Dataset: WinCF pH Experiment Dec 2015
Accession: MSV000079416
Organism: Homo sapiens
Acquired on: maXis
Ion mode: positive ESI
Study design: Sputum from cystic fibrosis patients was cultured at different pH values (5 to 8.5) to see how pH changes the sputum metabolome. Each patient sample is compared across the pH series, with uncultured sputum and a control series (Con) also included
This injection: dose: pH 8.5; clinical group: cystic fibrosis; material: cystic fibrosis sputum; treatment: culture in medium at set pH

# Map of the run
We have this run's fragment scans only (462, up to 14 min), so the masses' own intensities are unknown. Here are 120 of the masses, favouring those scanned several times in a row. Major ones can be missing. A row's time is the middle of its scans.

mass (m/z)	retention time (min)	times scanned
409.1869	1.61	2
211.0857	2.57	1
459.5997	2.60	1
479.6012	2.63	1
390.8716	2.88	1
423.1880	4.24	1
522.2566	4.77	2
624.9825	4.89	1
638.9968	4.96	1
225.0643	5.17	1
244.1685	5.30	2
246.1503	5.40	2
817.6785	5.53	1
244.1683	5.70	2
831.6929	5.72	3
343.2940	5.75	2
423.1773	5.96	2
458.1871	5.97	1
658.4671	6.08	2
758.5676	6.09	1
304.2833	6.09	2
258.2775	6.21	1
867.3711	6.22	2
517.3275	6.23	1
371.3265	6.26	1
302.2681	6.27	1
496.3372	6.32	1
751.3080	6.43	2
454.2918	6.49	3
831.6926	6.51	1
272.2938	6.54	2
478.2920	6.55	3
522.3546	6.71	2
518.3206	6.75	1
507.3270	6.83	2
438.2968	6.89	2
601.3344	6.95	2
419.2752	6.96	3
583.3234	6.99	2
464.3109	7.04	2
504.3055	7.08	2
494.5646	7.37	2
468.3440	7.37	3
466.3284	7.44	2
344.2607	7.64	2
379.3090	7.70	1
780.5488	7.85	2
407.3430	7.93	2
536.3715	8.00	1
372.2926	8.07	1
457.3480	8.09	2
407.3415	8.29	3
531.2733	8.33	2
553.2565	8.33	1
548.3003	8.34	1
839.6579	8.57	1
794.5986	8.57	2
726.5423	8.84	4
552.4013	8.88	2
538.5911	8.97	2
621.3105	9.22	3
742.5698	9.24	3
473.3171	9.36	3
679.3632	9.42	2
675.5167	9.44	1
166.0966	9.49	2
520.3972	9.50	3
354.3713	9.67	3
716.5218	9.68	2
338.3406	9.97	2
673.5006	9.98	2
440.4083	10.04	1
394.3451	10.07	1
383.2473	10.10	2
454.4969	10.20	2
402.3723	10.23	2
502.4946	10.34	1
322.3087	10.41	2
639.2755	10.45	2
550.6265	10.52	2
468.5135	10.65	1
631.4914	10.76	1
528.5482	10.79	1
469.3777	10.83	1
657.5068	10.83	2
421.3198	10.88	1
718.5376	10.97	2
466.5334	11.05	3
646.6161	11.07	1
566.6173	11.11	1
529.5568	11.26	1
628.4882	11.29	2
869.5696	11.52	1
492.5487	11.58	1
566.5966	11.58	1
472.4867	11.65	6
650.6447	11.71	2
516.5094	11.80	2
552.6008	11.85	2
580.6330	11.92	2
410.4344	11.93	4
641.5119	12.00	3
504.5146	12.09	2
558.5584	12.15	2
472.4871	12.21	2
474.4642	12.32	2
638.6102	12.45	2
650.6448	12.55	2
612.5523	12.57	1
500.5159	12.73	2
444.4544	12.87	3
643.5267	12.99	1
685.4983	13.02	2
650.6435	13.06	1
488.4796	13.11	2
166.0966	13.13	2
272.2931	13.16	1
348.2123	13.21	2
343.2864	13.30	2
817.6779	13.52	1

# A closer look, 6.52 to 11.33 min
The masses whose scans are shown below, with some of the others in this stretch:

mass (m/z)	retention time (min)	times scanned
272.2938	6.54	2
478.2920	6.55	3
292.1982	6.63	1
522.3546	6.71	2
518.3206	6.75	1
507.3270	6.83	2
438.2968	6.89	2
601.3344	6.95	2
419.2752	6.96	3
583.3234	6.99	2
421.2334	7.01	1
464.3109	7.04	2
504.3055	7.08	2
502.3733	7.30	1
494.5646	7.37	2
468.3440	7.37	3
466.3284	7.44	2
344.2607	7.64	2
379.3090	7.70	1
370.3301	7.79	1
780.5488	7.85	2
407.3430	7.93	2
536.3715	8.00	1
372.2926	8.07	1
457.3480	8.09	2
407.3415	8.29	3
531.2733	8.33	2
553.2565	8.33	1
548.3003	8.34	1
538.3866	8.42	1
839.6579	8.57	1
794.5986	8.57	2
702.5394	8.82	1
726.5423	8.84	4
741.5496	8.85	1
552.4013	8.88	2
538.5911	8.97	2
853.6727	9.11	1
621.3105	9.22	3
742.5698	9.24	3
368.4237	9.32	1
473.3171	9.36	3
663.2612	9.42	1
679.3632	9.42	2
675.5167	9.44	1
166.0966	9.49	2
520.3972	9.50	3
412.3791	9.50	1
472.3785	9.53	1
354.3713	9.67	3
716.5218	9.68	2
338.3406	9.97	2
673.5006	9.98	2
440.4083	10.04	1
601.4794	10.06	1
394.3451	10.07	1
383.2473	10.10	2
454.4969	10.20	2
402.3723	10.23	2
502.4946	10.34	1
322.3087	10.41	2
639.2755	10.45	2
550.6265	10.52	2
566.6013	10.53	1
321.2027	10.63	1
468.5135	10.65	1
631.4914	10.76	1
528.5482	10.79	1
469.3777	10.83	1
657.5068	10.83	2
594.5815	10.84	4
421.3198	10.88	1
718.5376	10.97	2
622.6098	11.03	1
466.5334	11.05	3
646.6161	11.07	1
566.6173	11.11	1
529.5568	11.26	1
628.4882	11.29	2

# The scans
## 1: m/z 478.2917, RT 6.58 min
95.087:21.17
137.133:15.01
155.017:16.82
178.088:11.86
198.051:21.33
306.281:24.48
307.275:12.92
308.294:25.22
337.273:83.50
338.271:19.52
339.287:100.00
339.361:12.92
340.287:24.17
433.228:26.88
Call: lysophosphatidylethanolamine; LPE 18:2; C23H44NO7P; [M+H]+. The chain is known only by its carbons and double bonds.
Annotated peaks:
- 137.133: C10H17+
- 198.051: C5H13NO5P+
- 308.294: C20H38NO+ loss of C3H7O6P
- 337.273: C21H37O3+ loss of C2H8NO4P
- 339.287: C21H39O3+ loss of C2H6NO4P

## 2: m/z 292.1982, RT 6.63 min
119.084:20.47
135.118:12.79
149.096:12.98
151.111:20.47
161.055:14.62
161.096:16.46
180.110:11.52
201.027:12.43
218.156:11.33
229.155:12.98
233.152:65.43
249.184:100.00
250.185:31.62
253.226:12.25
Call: Unassigned.

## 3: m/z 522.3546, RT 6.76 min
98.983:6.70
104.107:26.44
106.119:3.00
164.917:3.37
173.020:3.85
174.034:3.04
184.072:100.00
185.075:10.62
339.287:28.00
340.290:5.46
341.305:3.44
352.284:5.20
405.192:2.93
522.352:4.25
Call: Fragments are those of a lysophosphatidylcholine. Mass fits LPC 18:1, C26H52NO7P, as [M+H]+. The chain is known only by its carbons and double bonds.
Annotated peaks:
- 98.983: H4O4P+
- 104.107: C5H14NO+
- 184.072: C5H15NO4P+
- 339.287: C21H39O3+ loss of C5H14NO4P
- 352.284: C21H38NO3+
- 522.352: C26H53NO7P+ precursor

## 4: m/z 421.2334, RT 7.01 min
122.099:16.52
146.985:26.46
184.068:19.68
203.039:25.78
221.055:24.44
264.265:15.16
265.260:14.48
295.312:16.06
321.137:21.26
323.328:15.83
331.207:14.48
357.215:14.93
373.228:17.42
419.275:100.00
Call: Tentative composition C18H39NaO7P+. This scan alone may not settle the call. Much of the strong signal is not assigned to this ion.

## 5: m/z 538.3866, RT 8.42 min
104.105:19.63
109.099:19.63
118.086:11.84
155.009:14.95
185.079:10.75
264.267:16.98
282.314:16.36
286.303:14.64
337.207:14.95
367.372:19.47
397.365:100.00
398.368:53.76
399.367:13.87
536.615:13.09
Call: Fragments are those of a lysophosphatidylethanolamine. Mass fits LPE 22:0, C27H56NO7P, as [M+H]+. Branching and the place of the chain on the backbone are not determined.
Annotated peaks:
- 118.086: C5H12NO2+
- 155.009: C3H8O5P+
- 185.079: C9H13O4+
- 264.267: C18H34N+
- 282.314: C19H40N+
- 397.365: C25H49O3+ loss of C2H8NO4P

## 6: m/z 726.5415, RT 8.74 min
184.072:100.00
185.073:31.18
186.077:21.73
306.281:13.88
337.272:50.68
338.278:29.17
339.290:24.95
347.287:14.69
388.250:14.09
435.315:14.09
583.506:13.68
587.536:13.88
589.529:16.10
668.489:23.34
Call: Level 4: C41H77NO7P+.
Annotated peaks:
- 184.072: C5H15NO4P+
- 337.272: C21H37O3+
- 338.278: C17H41NO3P+
- 339.290: C21H39O3+
- 583.506: C39H67O3+
- 587.536: C39H71O3+ loss of C2H6NO4P
- 589.529: C35H74O4P+ loss of C6H3NO3

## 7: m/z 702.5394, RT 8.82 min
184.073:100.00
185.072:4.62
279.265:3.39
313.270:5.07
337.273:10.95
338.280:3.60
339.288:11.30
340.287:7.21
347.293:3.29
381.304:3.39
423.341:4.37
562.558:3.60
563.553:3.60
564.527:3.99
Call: Ion formula C39H77NO7P+; adduct and structure open. Likely class: Glycerophospholipids.
Annotated peaks:
- 184.073: C5H15NO4P+
- 337.273: C21H37O3+
- 339.288: C21H39O3+

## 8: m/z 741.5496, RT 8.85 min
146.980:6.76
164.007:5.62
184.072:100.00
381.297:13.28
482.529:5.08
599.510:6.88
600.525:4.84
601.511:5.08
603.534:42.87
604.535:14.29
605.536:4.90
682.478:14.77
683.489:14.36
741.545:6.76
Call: Tentative composition C41H78N2O7P+.
Annotated peaks:
- 184.072: C5H15NO4P+
- 482.529: C32H68NO+
- 682.478: C38H69NO7P+ loss of C3H9N
- 683.489: C38H70NO7P+•
- 741.545: C41H78N2O7P+ precursor

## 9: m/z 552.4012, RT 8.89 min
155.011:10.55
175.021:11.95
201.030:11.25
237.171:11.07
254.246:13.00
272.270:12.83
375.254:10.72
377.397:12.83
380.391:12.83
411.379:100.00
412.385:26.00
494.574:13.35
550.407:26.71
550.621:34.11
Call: [M+H]+ of LPE 23:0, C28H58NO7P (rule-based lipid annotation). The spectrum gives chain length, not branching or attachment site.
Annotated peaks:
- 155.011: C3H8O5P+
- 201.030: C8H10O4P+
- 237.171: C14H23NO2+•
- 254.246: C16H32NO+
- 411.379: C26H51O3+ loss of C2H8NO4P

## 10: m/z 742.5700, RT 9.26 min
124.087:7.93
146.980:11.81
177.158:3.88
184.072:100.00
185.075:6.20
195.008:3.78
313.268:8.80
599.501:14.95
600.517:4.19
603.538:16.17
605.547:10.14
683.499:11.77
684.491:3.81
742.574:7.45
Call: C42H81NO7P+; most likely C42H80NO7P as [M+H]+. No structure assigned.
Annotated peaks:
- 184.072: C5H15NO4P+
- 599.501: C39H67O4+
- 605.547: C39H73O4+ loss of C3H8NO3P
- 683.499: C39H72O7P+ loss of C3H9N
- 742.574: C42H81NO7P+ precursor

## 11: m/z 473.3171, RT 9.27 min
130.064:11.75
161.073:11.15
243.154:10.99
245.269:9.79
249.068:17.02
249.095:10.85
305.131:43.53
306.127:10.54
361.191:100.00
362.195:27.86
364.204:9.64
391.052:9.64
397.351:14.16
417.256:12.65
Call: C29H46O3P+; most likely C29H45O3P as [M+H]+. No structure assigned. This scan alone may not settle the call.
Annotated peaks:
- 305.131: C17H22O3P+ loss of C12H24
- 361.191: C21H30O3P+ loss of C8H16
- 417.256: C25H38O3P+ loss of C4H8
Chance of each structure for C29H45O3P [M+H]+:
- CC(C)(C)c1ccc(OP(C)(=O)Oc2ccc(C(C)(C)C)cc2C(C)(C)C)c(C(C)(C)C)c1: 20%
- bis(2,4-ditert-butylphenyl) methyl phosphite, COP(Oc1ccc(C(C)(C)C)cc1C(C)(C)C)Oc1ccc(C(C)(C)C)cc1C(C)(C)C: 11%
- Cc1cc(C(C)(C)C)c(OP(O)Oc2ccc(C(C)(C)C)cc2C(C)(C)C)c(C(C)(C)C)c1: 9%
- not listed: 60%

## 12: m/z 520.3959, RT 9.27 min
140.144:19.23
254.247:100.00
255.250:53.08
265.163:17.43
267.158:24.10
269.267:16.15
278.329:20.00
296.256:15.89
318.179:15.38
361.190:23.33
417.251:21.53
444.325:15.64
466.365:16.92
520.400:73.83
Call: Losses from the precursor: 3 H2O to 466.365. Fragments with one fitting formula: 140.144 C9H18N+.

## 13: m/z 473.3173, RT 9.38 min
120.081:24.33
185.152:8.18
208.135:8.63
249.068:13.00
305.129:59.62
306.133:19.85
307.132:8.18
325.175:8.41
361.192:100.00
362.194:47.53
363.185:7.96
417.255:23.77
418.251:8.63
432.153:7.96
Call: Losses from the precursor: C4H8 to 417.255. Fragments with one fitting formula: 120.081 C8H10N+. Possible markers: 120.081 (phenylalanine immonium).

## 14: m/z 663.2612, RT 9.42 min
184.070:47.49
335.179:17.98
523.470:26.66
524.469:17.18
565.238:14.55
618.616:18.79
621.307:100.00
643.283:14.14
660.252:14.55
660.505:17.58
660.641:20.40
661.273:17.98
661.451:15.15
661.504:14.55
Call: No annotation.

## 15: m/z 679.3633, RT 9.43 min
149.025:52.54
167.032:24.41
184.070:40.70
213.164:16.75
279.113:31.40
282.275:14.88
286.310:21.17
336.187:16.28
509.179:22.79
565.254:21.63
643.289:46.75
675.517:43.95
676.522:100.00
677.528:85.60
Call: No confident match or formula.

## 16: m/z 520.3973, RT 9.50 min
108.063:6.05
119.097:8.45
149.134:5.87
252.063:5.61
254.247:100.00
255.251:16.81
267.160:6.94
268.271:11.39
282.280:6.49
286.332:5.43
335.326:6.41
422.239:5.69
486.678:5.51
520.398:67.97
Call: Tentative composition C31H54NO5+.
Annotated peaks:
- 254.247: C16H32NO+
- 282.280: C18H36NO+
- 520.398: C31H54NO5+ precursor

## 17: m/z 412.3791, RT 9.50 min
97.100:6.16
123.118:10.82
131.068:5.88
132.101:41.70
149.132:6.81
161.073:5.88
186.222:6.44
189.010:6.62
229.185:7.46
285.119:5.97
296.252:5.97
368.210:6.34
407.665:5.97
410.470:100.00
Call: Fragments with one fitting formula: 149.132 C11H17+, 97.100 C7H13+.

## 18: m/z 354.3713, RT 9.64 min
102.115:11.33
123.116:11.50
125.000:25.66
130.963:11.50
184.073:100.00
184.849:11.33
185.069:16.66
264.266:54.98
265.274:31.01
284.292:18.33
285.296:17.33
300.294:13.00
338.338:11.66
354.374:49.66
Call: Unassigned.

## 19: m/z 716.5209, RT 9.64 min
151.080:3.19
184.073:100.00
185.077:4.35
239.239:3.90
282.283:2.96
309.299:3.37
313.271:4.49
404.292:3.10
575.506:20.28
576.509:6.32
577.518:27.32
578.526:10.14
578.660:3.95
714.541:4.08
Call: Ion formula C39H75NO8P+; adduct and structure open.
Annotated peaks:
- 184.073: C5H15NO4P+
- 313.271: C19H37O3+
- 577.518: C37H69O4+ loss of C2H6NO4P

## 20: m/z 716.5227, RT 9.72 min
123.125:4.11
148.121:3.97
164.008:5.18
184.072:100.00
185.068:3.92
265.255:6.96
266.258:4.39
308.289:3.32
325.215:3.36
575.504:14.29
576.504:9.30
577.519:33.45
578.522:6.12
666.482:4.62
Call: Tentative composition C39H75NO8P+.
Annotated peaks:
- 184.072: C5H15NO4P+
- 575.504: C37H67O4+ loss of C2H8NO4P
- 577.519: C37H69O4+ loss of C2H6NO4P
- 666.482: C38H69NO6P+

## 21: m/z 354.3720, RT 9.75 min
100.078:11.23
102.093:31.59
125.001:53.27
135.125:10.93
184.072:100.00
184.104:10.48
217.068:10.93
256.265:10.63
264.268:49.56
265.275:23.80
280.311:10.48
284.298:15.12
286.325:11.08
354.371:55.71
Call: Unassigned.

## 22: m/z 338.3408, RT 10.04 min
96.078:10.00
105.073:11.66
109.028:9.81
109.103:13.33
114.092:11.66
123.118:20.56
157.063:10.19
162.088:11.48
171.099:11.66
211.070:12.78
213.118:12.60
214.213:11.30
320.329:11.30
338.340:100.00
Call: Tentative composition C22H44NO+. This scan alone may not settle the call.

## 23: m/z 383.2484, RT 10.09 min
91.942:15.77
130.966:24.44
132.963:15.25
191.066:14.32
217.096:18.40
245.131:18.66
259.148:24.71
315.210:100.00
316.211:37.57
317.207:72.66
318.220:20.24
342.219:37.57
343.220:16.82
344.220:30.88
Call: Tentative composition C27H31N2+. This scan alone may not settle the call. Much of the strong signal is not assigned to this ion.

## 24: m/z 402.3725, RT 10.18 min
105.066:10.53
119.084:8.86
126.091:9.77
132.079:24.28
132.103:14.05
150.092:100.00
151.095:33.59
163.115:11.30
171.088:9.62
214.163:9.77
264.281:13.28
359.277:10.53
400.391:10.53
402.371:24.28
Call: Tentative composition C27H48NO+. This scan alone may not settle the call.
Annotated peaks:
- 126.091: C7H12NO+
- 132.079: C9H10N+
- 150.092: C9H12NO+
- 402.371: C27H48NO+ precursor

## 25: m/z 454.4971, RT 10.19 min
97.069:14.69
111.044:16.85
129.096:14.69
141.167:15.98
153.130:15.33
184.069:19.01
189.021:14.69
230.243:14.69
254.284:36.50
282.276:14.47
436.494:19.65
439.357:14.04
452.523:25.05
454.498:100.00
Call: Tentative composition C30H64NO+. This scan alone may not settle the call. Much of the strong signal is not assigned to this ion.

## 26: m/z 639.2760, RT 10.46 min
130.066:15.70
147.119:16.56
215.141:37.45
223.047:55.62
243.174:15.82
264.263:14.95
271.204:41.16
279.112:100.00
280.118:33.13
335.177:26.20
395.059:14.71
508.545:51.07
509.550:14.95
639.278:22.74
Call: Fragments with one fitting formula: 130.066 C9H8N+. Possible markers: 130.066 (indole methylene).

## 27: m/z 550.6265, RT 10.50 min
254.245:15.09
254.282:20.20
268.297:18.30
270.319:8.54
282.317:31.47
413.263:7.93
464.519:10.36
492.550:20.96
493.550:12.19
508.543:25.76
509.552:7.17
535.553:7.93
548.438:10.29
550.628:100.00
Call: Tentative composition C38H80N+.

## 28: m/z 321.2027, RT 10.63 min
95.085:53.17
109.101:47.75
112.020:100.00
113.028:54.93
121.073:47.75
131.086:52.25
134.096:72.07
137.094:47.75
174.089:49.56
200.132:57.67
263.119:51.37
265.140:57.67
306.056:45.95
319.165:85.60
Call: Tentative composition C19H29O4+. This spectrum alone may not be enough to confirm it. Much of the strong signal is not assigned to this ion.

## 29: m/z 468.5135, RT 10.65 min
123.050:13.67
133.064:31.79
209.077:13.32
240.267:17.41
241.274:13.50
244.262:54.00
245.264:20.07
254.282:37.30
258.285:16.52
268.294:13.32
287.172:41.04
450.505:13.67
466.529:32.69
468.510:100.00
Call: Losses from the precursor: H2O to 450.505.

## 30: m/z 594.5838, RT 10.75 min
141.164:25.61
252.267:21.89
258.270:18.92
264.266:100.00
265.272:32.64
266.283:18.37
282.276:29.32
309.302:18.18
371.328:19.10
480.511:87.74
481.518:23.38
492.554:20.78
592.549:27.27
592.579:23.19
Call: Fragments with one fitting formula: 141.164 C10H21+.

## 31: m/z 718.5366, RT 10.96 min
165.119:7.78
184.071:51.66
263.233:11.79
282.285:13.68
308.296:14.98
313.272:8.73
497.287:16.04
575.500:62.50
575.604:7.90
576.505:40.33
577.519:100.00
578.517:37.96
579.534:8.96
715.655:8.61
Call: Ion formula C39H77NO8P+; adduct and structure open. Likely class: Glycerophospholipids.
Annotated peaks:
- 308.296: C20H38NO+
- 313.272: C19H37O3+
- 575.500: C37H67O4+
- 577.519: C37H69O4+ loss of C2H8NO4P
- 579.534: C37H71O4+ loss of C2H6NO4P

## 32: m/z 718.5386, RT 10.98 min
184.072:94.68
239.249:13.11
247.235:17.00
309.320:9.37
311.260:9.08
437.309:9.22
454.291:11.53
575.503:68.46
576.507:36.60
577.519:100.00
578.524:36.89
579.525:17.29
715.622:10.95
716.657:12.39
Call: Tentative composition C39H77NO8P+.
Annotated peaks:
- 184.072: C5H15NO4P+
- 454.291: C21H45NO7P+
- 575.503: C37H67O4+
- 576.507: C33H71NO4P+ loss of C6H6O4
- 577.519: C37H69O4+ loss of C2H8NO4P

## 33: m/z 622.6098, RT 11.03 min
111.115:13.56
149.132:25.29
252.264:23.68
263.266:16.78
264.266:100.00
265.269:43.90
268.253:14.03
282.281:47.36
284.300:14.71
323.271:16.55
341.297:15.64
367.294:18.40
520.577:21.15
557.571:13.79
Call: Cer 18:1;O2/22:0, C40H79NO3, [M+H]+; ceramide by its class-specific fragments.
Annotated peaks:
- 111.115: C8H15+
- 149.132: C11H17+
- 264.266: C18H34N+
- 520.577: C36H74N+ loss of C4H6O3

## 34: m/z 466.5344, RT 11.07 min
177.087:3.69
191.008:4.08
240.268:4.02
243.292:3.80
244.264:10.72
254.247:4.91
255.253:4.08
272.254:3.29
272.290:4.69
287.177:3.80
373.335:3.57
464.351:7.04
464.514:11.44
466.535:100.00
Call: Tentative composition C32H68N+. This scan alone may not settle the call.

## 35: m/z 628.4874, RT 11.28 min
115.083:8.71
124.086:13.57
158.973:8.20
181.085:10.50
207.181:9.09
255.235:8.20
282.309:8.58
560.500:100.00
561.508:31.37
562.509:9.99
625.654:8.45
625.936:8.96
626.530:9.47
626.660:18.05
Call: Fragments with one fitting formula: 124.086 C6H10N3+.

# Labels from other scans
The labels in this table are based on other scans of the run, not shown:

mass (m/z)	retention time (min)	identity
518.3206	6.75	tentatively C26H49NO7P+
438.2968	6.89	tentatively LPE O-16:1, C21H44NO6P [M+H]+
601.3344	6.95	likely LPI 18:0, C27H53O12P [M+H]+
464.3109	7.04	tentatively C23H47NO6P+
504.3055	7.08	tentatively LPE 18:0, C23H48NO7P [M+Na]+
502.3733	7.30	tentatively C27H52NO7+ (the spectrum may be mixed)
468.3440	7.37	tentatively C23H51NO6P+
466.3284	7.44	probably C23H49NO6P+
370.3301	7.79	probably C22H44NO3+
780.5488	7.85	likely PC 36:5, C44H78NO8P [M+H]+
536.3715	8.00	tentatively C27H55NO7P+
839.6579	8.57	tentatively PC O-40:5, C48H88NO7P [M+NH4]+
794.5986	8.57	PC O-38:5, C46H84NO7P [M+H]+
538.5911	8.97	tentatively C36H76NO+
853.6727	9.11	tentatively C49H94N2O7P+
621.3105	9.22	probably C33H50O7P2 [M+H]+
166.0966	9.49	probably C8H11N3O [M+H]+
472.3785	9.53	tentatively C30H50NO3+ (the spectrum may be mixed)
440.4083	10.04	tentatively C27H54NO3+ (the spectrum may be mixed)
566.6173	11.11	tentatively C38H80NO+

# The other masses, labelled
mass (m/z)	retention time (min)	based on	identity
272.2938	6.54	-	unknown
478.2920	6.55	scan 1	LPE 18:2, C23H44NO7P [M+H]+
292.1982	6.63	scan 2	unknown
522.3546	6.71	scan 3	LPC 18:1, C26H52NO7P [M+H]+
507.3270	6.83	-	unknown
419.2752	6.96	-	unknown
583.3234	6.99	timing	probably [M+H-H2O]+ of the molecule that gives 601.3344 (likely LPI 18:0)
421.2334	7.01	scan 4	tentatively C18H39NaO7P+ (the spectrum may be mixed)
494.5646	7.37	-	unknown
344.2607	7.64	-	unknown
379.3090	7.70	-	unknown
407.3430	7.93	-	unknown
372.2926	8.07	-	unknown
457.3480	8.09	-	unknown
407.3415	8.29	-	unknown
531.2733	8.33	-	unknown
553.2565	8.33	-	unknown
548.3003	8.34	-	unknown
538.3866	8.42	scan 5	LPE 22:0, C27H56NO7P [M+H]+
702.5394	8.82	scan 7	C39H77NO7P+
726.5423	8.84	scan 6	C41H77NO7P+
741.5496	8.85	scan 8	tentatively C41H78N2O7P+
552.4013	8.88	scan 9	LPE 23:0, C28H58NO7P [M+H]+
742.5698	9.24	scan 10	probably C42H80NO7P [M+H]+
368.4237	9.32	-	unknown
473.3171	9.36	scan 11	probably C29H45O3P [M+H]+
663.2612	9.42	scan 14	unknown
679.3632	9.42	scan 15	unknown
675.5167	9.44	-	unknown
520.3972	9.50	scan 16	tentatively C31H54NO5+
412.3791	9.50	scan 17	unknown
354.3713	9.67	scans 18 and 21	unknown
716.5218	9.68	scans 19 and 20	C39H75NO8P+
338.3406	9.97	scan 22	tentatively C22H44NO+
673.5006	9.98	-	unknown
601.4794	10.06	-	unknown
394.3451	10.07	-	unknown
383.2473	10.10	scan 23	tentatively C27H31N2+ (the spectrum may be mixed)
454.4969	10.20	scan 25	tentatively C30H64NO+ (the spectrum may be mixed)
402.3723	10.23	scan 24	tentatively C27H48NO+
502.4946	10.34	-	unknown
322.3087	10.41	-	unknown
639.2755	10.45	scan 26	unknown
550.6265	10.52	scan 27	tentatively C38H80N+
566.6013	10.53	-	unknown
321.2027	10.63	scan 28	tentatively C19H29O4+ (the spectrum may be mixed)
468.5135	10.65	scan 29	unknown
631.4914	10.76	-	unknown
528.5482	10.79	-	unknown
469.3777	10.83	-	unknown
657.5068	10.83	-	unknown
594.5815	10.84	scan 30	unknown
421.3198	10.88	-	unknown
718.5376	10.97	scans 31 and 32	C39H77NO8P+
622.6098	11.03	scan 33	Cer 18:1;O2/22:0, C40H79NO3 [M+H]+
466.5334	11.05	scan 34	tentatively C32H68N+
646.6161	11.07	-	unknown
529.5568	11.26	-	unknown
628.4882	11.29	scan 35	unknown

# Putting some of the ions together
- At 6.95 min, 2 masses probably come from one molecule, likely LPI 18:0 (C27H53O12P): 601.3344 [M+H]+ and 583.3234 [M+H-H2O]+.